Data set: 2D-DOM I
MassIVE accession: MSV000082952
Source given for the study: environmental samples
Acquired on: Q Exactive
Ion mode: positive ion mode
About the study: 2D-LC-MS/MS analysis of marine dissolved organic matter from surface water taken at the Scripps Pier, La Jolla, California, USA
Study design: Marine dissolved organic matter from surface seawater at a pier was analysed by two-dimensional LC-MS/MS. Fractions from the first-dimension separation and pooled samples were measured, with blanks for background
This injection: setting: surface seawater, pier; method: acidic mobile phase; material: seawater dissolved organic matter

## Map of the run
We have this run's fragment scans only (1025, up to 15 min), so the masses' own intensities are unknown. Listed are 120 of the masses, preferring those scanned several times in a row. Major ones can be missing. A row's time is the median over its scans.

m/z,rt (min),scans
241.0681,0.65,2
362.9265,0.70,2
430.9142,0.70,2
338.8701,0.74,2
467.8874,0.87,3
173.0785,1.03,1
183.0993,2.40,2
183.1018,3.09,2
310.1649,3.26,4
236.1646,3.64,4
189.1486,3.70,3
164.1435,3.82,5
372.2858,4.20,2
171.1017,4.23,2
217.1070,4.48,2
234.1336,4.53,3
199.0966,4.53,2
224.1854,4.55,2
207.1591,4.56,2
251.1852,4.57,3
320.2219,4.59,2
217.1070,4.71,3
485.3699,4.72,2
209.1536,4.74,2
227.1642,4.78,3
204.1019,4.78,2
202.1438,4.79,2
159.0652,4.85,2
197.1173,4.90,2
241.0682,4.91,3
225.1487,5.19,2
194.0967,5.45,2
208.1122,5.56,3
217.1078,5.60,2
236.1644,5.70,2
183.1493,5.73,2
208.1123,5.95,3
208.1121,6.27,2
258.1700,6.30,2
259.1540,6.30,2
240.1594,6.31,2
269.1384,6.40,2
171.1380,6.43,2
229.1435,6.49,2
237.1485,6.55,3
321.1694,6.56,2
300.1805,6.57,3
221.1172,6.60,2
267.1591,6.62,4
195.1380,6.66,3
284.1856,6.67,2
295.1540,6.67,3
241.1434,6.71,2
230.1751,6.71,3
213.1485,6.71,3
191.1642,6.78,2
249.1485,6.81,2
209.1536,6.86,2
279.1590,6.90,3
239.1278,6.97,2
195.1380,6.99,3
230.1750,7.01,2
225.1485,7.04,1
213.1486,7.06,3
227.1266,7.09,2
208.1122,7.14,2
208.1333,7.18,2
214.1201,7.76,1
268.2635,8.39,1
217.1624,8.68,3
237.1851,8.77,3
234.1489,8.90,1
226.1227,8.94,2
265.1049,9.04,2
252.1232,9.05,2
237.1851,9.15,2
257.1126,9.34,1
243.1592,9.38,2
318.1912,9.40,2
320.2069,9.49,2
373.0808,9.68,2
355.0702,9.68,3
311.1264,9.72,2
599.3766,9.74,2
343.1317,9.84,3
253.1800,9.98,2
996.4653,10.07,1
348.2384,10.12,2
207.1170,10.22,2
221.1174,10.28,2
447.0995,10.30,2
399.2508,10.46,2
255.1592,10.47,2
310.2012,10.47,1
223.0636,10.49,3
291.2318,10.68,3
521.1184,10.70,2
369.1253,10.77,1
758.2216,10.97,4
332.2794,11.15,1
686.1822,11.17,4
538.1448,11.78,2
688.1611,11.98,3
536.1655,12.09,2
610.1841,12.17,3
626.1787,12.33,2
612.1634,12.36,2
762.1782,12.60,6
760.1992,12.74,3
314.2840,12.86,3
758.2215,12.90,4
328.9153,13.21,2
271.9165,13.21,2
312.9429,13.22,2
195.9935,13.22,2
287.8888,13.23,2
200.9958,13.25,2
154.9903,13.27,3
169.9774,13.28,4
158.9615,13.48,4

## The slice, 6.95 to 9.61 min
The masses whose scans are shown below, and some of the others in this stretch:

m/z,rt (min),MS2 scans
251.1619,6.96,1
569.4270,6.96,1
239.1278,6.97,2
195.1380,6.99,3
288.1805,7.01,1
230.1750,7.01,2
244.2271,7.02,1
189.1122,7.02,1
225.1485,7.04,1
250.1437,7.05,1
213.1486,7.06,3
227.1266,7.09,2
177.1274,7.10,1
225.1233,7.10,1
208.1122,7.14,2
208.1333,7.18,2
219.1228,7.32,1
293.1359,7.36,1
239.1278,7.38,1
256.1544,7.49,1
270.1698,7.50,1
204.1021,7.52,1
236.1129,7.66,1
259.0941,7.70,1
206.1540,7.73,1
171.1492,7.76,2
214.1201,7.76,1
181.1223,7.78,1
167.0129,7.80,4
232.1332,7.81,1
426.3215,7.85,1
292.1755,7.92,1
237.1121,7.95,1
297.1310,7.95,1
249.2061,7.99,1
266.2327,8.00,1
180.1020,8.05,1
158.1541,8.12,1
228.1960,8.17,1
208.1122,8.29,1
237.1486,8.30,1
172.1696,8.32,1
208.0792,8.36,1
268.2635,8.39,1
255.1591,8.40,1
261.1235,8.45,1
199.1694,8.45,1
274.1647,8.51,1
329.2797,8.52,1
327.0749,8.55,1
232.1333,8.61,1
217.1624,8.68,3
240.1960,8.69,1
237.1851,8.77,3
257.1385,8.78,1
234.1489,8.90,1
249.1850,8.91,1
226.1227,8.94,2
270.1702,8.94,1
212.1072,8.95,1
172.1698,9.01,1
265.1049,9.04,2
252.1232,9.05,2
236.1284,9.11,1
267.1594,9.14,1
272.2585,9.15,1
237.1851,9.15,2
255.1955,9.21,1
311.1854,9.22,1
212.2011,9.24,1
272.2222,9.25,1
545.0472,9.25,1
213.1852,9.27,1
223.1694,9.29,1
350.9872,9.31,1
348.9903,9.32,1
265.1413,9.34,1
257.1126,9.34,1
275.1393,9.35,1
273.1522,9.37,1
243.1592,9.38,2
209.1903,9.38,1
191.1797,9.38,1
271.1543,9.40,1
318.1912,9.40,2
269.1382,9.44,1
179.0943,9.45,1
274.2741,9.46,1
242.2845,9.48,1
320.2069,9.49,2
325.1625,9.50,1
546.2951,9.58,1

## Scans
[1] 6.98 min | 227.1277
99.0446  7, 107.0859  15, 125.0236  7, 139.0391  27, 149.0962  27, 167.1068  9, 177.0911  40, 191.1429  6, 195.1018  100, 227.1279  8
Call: Assigned product ions: 195.1018 C11H15O3+, 177.0911 C11H13O2+. The ion is C12H19O4+.

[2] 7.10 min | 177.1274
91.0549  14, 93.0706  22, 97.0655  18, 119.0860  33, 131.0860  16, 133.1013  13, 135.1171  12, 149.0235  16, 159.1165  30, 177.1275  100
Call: Assigned ions: 159.1165 C12H15+, 119.0860 C9H11+, 97.0655 C6H9O+, 93.0706 C7H9+. The ion is C12H17O+.

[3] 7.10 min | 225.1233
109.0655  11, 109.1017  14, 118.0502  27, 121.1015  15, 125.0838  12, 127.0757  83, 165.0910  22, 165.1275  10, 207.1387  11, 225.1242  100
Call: Fragment formulas: 165.0910 C10H13O2+, 127.0757 C7H11O2+, 121.1015 C9H13+, 118.0502 C4H8NO3+, 109.1017 C8H13+, 109.0655 C7H9O+. Ion C11H17N2O3+, likely [M+H]+ of C11H16N2O3; structure open.
Candidates for C11H16N2O3 [M+H]+, with the chance of each:
Butalbital, C=CCC1(CC(C)C)C(=O)NC(=O)NC1=O: 25%
Vinbarbital, CCC=C(C)C1(CC)C(=O)NC(=O)NC1=O: 7%
Talbutal, C=CCC1(C(C)CC)C(=O)NC(=O)NC1=O: 4%
other: 64%

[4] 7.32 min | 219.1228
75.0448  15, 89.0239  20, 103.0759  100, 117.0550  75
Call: Peaks explained: 117.0550 C5H9O3+, 103.0759 C5H11O2+. Ion C10H19O5+, likely [M+H]+ of C10H18O5; structure open.
Candidates for C10H18O5 [M+H]+, with the chance of each:
diethyl 2-ethoxy-2-methylpropanedioate, CCOC(=O)C(C)(OCC)C(=O)OCC: 8%
ethyl 4,4-diethoxy-2-oxobutanoate, CCOC(=O)C(=O)CC(OCC)OCC: 7%
ethyl 4,4-diethoxy-3-oxobutanoate, CCOC(=O)CC(=O)C(OCC)OCC: 4%
other: 81%

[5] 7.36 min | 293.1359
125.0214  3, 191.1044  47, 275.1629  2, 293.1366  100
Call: Best ion formula, uncertain: C12H17N6O3+.
Candidates for C12H16N6O3 [M+H]+, with the chance of each:
Nc1nc(NC2CC2)c2ncn(C3COC(CO)O3)c2n1: 41%
other: 59%

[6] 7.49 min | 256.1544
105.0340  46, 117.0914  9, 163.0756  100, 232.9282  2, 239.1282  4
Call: Assigned ions: 163.0756 C10H11O2+, 117.0914 C6H13O2+, 105.0340 C7H5O+. The ion is C13H22NO4+. Likely class: Benzene and substituted derivatives.

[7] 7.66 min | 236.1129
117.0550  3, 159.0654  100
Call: Tentatively triacetin, CC(=O)OCC(COC(C)=O)OC(C)=O or a related isomer (C9H14O6, [M+NH4]+).
Candidates for C9H14O6 [M+NH4]+, with the chance of each:
triacetin, CC(=O)OCC(COC(C)=O)OC(C)=O: 49%
other: 51%

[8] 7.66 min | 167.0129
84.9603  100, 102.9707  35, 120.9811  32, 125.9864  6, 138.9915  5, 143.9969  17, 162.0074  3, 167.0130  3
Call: Reads as inorganic or metal-containing ion.

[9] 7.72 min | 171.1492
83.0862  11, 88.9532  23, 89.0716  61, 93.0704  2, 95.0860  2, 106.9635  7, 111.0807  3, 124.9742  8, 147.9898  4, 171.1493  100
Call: Peaks explained: 89.0716 C3H9N2O+, 83.0862 C6H11+. Ion C9H19N2O+, likely [M+H]+ of C9H18N2O; structure open.

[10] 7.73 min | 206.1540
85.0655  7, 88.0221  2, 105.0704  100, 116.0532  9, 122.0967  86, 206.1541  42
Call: Fragment formulas: 122.0967 C8H12N+, 105.0704 C8H9+, 85.0655 C5H9O+. Ion C13H20NO+, likely [M+H]+ of C13H19NO; structure open. Likely class: Fatty Acyls.
Candidates for C13H19NO [M+H]+, with the chance of each:
N-(2-phenylethyl)pentanamide, CCCCC(=O)NCCc1ccccc1: 19%
3-methyl-n-(2-phenylethyl)butanamide, CC(C)CC(=O)NCCc1ccccc1: 19%
2-Methylbutyric acid 2-phenylethylamide, CCC(C)C(=O)NCCc1ccccc1: 3%
other: 59%

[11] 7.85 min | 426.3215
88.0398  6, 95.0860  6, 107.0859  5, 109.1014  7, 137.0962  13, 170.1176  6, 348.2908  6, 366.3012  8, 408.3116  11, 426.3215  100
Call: Fragment formulas: 408.3116 C24H42NO4+, 137.0962 C9H13O+. Ion C24H44NO5+, likely [M+H]+ of C24H43NO5; structure open.

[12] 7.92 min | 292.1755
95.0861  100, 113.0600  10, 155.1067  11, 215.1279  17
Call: Fragments: 215.1279 C11H19O4+, 155.1067 C9H15O2+, 113.0600 C6H9O2+, 95.0861 C7H11+. The ion is C13H26NO6+. Likely class: Carboxylic acids and derivatives.

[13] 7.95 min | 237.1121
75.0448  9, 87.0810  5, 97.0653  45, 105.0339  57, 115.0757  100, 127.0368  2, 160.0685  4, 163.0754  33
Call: Ion C13H17O4+, likely [M+H]+ of C13H16O4; structure open. Likely class: Benzene and substituted derivatives.

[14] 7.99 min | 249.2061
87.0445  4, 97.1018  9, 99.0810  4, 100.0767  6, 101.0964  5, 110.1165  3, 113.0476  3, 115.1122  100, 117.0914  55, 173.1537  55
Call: Fragments: 117.0914 C6H13O2+, 115.1122 C7H15O+. The ion is C13H29O4+. Likely class: Organooxygen compounds.

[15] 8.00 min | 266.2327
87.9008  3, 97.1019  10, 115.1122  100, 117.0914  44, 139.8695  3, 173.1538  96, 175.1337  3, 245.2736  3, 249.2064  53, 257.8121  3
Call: Assigned ions: 249.2064 C13H29O4+, 173.1538 C10H21O2+, 115.1122 C7H15O+. Likely Tri(propylene glycol) butyl ether, CCCCOCC(C)OCC(C)OCC(C)O (C13H28O4, [M+NH4]+). Likely class: Organooxygen compounds.
Candidates for C13H28O4 [M+NH4]+, with the chance of each:
Tri(propylene glycol) butyl ether, CCCCOCC(C)OCC(C)OCC(C)O: 71%
3-[3-(3-butoxypropoxy)propoxy]propan-1-ol, CCCCOCCCOCCCOCCCO: 8%
other: 21%

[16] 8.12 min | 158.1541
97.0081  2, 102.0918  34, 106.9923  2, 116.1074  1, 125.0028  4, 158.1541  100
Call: Ion C9H20NO+, likely [M+H]+ of C9H19NO; structure open.

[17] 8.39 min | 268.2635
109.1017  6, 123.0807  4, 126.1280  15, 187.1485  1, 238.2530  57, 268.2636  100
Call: Peaks explained: 238.2530 C16H32N+, 126.1280 C8H16N+, 123.0807 C8H11O+, 109.1017 C8H13+. The ion is C17H34NO+.

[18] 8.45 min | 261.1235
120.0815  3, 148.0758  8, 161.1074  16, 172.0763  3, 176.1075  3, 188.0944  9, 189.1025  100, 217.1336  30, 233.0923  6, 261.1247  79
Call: Assigned ions: 217.1336 C13H17N2O+, 189.1025 C11H13N2O+, 161.1074 C10H13N2+, 148.0758 C9H10NO+. Ion C14H17N2O3+, likely [M+H]+ of C14H16N2O3; structure open. Likely class: Azoles.

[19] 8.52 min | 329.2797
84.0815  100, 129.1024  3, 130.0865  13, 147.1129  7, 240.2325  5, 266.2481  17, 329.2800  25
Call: Fragments: 266.2481 C17H32NO+, 147.1129 C6H15N2O2+, 130.0865 C6H12NO2+, 129.1024 C6H13N2O+, 84.0815 C5H10N+. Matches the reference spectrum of Lauroyl Lysine. Formula C18H36N2O3, ion [M+H]+, structure CCCCCCCCCCCC(=O)NCCCCC(N)C(=O)O. Branching and double-bond position are not determined by this spectrum. (Carboxylic acids and derivatives)

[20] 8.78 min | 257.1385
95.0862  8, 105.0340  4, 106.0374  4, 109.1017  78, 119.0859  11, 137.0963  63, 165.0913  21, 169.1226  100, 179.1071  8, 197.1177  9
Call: Fragments: 169.1226 C10H17O2+, 165.0913 C10H13O2+, 137.0963 C9H13O+, 109.1017 C8H13+. Ion C13H21O5+, likely [M+H]+ of C13H20O5; structure open.

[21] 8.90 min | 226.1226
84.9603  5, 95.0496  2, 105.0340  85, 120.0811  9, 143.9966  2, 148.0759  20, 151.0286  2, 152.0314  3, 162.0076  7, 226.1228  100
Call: Peaks explained: 148.0759 C9H10NO+, 120.0811 C8H10N+, 105.0340 C7H5O+. Ion C15H16NO+, likely [M+H]+ of C15H15NO; structure open. Likely class: Benzene and substituted derivatives.

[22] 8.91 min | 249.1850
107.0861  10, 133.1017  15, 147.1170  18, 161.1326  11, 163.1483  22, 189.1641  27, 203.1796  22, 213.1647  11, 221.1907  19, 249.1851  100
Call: Fragments: 221.1907 C15H25O+, 203.1796 C15H23+, 189.1641 C14H21+, 163.1483 C12H19+. The ion is C16H25O2+.

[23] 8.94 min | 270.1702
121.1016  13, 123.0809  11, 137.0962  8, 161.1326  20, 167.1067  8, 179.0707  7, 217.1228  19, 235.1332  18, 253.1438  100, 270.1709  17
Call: Assigned product ions: 253.1438 C14H21O4+, 235.1332 C14H19O3+, 217.1228 C14H17O2+, 161.1326 C12H17+. Ion C14H24NO4+, likely [M+NH4]+ of C14H20O4; structure open.
Candidates for C14H20O4 [M+NH4]+, with the chance of each:
CC1CCC2CC(=O)OC3OC4(C)CCC1C23O4: 13%
Talaperoxide d, CC1(C)CCC(=O)C2(C)OOC3CC12CCC3=O: 3%
other: 84%

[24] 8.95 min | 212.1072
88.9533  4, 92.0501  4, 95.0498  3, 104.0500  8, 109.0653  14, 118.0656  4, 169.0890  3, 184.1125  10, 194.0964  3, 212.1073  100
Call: Fragments: 184.1125 C13H14N+, 118.0656 C8H8N+, 109.0653 C7H9O+, 104.0500 C7H6N+. Ion C14H14NO+, likely [M+H]+ of C14H13NO; structure open.

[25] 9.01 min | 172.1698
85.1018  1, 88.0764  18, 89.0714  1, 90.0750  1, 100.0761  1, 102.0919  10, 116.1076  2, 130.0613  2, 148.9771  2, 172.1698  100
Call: Assigned ions: 116.1076 C6H14NO+, 102.0919 C5H12NO+, 88.0764 C4H10NO+. Ion C10H22NO+, likely [M+H]+ of C10H21NO; structure open.
Candidates for C10H21NO [M+H]+, with the chance of each:
Decanamide, CCCCCCCCCC(N)=O: 12%
N,N-Dimethyloctanamide, CCCCCCCC(=O)N(C)C: 7%
other: 81%

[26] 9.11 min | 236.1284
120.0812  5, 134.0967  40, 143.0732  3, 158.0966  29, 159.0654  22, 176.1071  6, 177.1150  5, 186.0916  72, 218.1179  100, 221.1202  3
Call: Fragment formulas: 218.1179 C13H16NO2+, 186.0916 C12H12NO+, 176.1071 C11H14NO+, 158.0966 C11H12N+, 134.0967 C9H12N+, 120.0812 C8H10N+. Ion C13H18NO3+, likely [M+H]+ of C13H17NO3; structure open.

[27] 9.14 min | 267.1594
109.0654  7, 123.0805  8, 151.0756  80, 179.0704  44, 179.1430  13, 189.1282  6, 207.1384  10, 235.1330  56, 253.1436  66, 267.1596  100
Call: Peaks explained: 253.1436 C14H21O4+, 235.1330 C14H19O3+, 151.0756 C9H11O2+. Ion C15H23O4+, likely [M+H]+ of C15H22O4; structure open.

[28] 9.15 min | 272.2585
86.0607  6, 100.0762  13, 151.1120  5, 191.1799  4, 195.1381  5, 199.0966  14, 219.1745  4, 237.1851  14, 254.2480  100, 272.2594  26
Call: Assigned product ions: 254.2480 C16H32NO+, 191.1799 C14H23+, 100.0762 C5H10NO+, 86.0607 C4H8NO+. Ion C16H34NO2+, likely [M+H]+ of C16H33NO2; structure open.

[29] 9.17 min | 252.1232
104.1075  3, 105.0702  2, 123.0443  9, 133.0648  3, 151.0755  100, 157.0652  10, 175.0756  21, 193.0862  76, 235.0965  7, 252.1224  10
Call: Assigned product ions: 193.0862 C11H13O3+, 175.0756 C11H11O2+, 157.0652 C11H9O+, 151.0755 C9H11O2+. The ion is C13H18NO4+. Likely class: Phenol esters.

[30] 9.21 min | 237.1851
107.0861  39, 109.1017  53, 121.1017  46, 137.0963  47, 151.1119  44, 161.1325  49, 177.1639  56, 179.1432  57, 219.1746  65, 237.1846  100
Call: Assigned ions: 219.1746 C15H23O+, 179.1432 C12H19O+. The ion is C15H25O2+. Likely class: Prenol lipids.

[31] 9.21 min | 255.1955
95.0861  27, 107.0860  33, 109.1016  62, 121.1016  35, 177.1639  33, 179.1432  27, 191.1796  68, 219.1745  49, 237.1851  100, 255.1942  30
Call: Assigned product ions: 237.1851 C15H25O2+, 191.1796 C14H23+, 109.1016 C8H13+. The ion is C15H27O3+.

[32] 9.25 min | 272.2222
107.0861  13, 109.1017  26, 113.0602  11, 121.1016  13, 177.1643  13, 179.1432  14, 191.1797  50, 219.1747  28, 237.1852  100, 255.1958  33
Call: Assigned ions: 255.1958 C15H27O3+, 237.1852 C15H25O2+, 219.1747 C15H23O+, 191.1797 C14H23+. Ion C15H30NO3+, likely [M+NH4]+ of C15H26O3; structure open.

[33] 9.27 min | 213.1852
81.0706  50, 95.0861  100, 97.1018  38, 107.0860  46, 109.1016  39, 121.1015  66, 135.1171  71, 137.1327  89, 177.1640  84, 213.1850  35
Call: Assigned product ions: 177.1640 C13H21+, 137.1327 C10H17+, 135.1171 C10H15+, 107.0860 C8H11+, 95.0861 C7H11+, 81.0706 C6H9+. Ion C13H25O2+, likely [M+H]+ of C13H24O2; structure open.

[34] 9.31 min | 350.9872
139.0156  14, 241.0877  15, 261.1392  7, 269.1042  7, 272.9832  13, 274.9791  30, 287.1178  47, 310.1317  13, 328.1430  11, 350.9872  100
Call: Best ion formula, uncertain: C9H18Cl3NaO4P+. What was isolated is the M+2 isotope of that ion.

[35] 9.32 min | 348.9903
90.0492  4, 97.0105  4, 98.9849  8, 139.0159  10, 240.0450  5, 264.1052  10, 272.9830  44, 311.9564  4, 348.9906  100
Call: Tentatively Tris(1-chloro-2-propyl)phosphate, CC(CCl)OP(=O)(OC(C)CCl)OC(C)CCl (C9H18Cl3O4P, [M+Na]+).

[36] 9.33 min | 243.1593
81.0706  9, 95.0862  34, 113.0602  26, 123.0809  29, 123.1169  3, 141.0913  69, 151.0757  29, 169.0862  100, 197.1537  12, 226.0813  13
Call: Fragments: 169.0862 C9H13O3+, 141.0913 C8H13O2+. Ion C13H23O4+, likely [M+H]+ of C13H22O4; structure open.

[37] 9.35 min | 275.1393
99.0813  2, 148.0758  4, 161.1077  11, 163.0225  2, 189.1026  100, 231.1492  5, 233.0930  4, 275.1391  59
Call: Assigned ions: 189.1026 C11H13N2O+, 161.1077 C10H13N2+. The ion is C15H19N2O3+.

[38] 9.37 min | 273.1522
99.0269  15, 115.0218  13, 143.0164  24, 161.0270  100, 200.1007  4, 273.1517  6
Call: Fragments: 161.0270 C6H9O3S+, 143.0164 C6H7O2S+, 115.0218 C5H7OS+, 99.0269 C5H7S+. Best ion formula, uncertain: C14H25O3S+.

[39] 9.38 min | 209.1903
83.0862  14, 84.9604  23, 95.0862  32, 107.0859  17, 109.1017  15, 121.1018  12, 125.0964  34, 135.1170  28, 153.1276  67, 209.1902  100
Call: Fragment formulas: 153.1276 C10H17O+, 125.0964 C8H13O+, 95.0862 C7H11+. The ion is C14H25O+.

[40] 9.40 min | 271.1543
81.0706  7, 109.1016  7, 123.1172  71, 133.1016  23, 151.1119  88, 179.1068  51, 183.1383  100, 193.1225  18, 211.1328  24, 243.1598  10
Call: Fragment formulas: 183.1383 C11H19O2+, 179.1068 C11H15O2+, 151.1119 C10H15O+, 123.1172 C9H15+. Ion C14H23O5+, likely [M+H]+ of C14H22O5; structure open.

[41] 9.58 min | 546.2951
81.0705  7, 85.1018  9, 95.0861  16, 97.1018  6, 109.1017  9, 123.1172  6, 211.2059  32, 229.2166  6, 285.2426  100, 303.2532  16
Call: Peaks explained: 285.2426 C17H33O3+, 211.2059 C14H27O+, 95.0861 C7H11+. Tentatively the lipid SQMG 14:0 (C23H44O11S, [M+NH4]+).

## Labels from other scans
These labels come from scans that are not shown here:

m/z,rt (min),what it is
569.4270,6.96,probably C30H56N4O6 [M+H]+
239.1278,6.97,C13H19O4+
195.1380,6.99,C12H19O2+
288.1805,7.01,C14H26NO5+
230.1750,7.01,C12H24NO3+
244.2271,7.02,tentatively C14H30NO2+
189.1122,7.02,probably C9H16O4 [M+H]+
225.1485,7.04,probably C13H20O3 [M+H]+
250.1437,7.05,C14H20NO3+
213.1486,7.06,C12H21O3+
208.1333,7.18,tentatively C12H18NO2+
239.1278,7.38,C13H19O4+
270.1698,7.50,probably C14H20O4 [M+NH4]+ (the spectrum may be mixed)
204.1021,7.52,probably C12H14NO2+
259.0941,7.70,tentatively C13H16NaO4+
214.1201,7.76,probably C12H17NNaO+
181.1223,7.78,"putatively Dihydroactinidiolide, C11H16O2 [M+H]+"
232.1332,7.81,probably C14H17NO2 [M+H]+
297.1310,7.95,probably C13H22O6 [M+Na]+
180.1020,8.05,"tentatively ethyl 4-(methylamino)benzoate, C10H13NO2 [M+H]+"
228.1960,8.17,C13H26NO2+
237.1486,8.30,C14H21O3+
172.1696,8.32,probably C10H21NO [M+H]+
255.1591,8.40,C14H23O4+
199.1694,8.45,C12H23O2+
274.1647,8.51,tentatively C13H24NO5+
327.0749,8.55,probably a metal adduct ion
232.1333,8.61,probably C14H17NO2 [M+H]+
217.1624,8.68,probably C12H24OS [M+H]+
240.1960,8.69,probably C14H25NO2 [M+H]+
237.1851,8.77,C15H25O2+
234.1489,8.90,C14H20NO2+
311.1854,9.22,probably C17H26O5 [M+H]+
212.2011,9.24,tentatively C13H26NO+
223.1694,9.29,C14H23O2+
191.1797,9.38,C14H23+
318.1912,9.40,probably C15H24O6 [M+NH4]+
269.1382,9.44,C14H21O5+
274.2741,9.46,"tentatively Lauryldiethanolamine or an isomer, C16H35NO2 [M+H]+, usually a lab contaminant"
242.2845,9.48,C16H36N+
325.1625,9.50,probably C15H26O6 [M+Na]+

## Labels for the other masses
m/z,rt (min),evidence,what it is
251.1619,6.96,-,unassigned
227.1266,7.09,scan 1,C12H19O4+
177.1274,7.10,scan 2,C12H17O+
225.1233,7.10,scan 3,probably C11H16N2O3 [M+H]+
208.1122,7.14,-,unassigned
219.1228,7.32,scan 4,probably C10H18O5 [M+H]+
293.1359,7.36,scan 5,tentatively C12H17N6O3+
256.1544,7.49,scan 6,C13H22NO4+
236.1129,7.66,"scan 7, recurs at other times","tentatively triacetin or an isomer, C9H14O6 [M+NH4]+ (perhaps background, or a peak's tail)"
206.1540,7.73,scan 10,probably C13H19NO [M+H]+
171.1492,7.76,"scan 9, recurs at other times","probably C9H18N2O [M+H]+ (perhaps background, or a peak's tail)"
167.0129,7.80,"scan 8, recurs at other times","probably an inorganic or metal-containing ion (perhaps background, or a peak's tail)"
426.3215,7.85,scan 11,probably C24H43NO5 [M+H]+
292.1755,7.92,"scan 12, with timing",probably [M+NH4]+ of the molecule that gives 297.1310 (C13H22O6)
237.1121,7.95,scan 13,probably C13H16O4 [M+H]+
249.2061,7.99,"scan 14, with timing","probably [M+H]+ of the molecule that gives 266.2327 (likely Tri(propylene glycol) butyl ether), usually a lab contaminant"
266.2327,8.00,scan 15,"likely Tri(propylene glycol) butyl ether, C13H28O4 [M+NH4]+, usually a lab contaminant"
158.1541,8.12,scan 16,probably C9H19NO [M+H]+
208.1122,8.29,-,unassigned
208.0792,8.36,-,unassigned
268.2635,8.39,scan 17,C17H34NO+
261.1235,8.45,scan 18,probably C14H16N2O3 [M+H]+
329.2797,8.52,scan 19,"putatively Lauroyl Lysine or an isomer, C18H36N2O3 [M+H]+"
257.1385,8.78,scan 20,probably C13H20O5 [M+H]+
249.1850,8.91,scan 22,C16H25O2+
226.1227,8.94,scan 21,probably C15H15NO [M+H]+
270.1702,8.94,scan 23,probably C14H20O4 [M+NH4]+
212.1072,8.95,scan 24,probably C14H13NO [M+H]+
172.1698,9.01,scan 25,probably C10H21NO [M+H]+
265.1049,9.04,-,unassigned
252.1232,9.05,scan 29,C13H18NO4+
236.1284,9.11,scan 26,probably C13H17NO3 [M+H]+
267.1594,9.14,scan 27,probably C15H22O4 [M+H]+
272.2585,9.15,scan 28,probably C16H33NO2 [M+H]+
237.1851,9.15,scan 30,C15H25O2+
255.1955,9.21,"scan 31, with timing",probably [M+H]+ of the molecule that gives 272.2222 (C15H26O3)
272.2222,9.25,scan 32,probably C15H26O3 [M+NH4]+
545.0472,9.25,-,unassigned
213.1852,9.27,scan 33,probably C13H24O2 [M+H]+
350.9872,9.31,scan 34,perhaps an isotope peak of C9H18Cl3NaO4P+
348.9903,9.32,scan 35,"tentatively Tris(1-chloro-2-propyl)phosphate, C9H18Cl3O4P [M+Na]+, usually a lab contaminant"
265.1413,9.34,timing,probably [M+Na]+ of the molecule that gives 243.1592 (C13H22O4)
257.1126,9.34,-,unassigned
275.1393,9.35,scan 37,C15H19N2O3+
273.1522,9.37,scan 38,tentatively C14H25O3S+
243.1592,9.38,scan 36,probably C13H22O4 [M+H]+
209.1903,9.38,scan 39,C14H25O+
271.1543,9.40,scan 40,probably C14H22O5 [M+H]+
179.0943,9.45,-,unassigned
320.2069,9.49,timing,probably [M+NH4]+ of the molecule that gives 325.1625 (C15H26O6)
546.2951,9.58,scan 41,"tentatively SQMG 14:0, C23H44O11S [M+NH4]+"

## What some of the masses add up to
- At 7.95 min, 2 masses probably come from one molecule, C13H22O6: 297.1310 [M+Na]+ and 292.1755 [M+NH4]+.
- At 8.00 min, 2 masses probably come from one molecule, likely Tri(propylene glycol) butyl ether (C13H28O4), usually a lab contaminant: 266.2327 [M+NH4]+ and 249.2061 [M+H]+.
- At 9.25 min, 2 masses probably come from one molecule, C15H26O3: 272.2222 [M+NH4]+ and 255.1955 [M+H]+.
- At 9.38 min, 2 masses probably come from one molecule, C13H22O4: 243.1592 [M+H]+ and 265.1413 [M+Na]+.
- At 9.50 min, 2 masses probably come from one molecule, C15H26O6: 325.1625 [M+Na]+ and 320.2069 [M+NH4]+.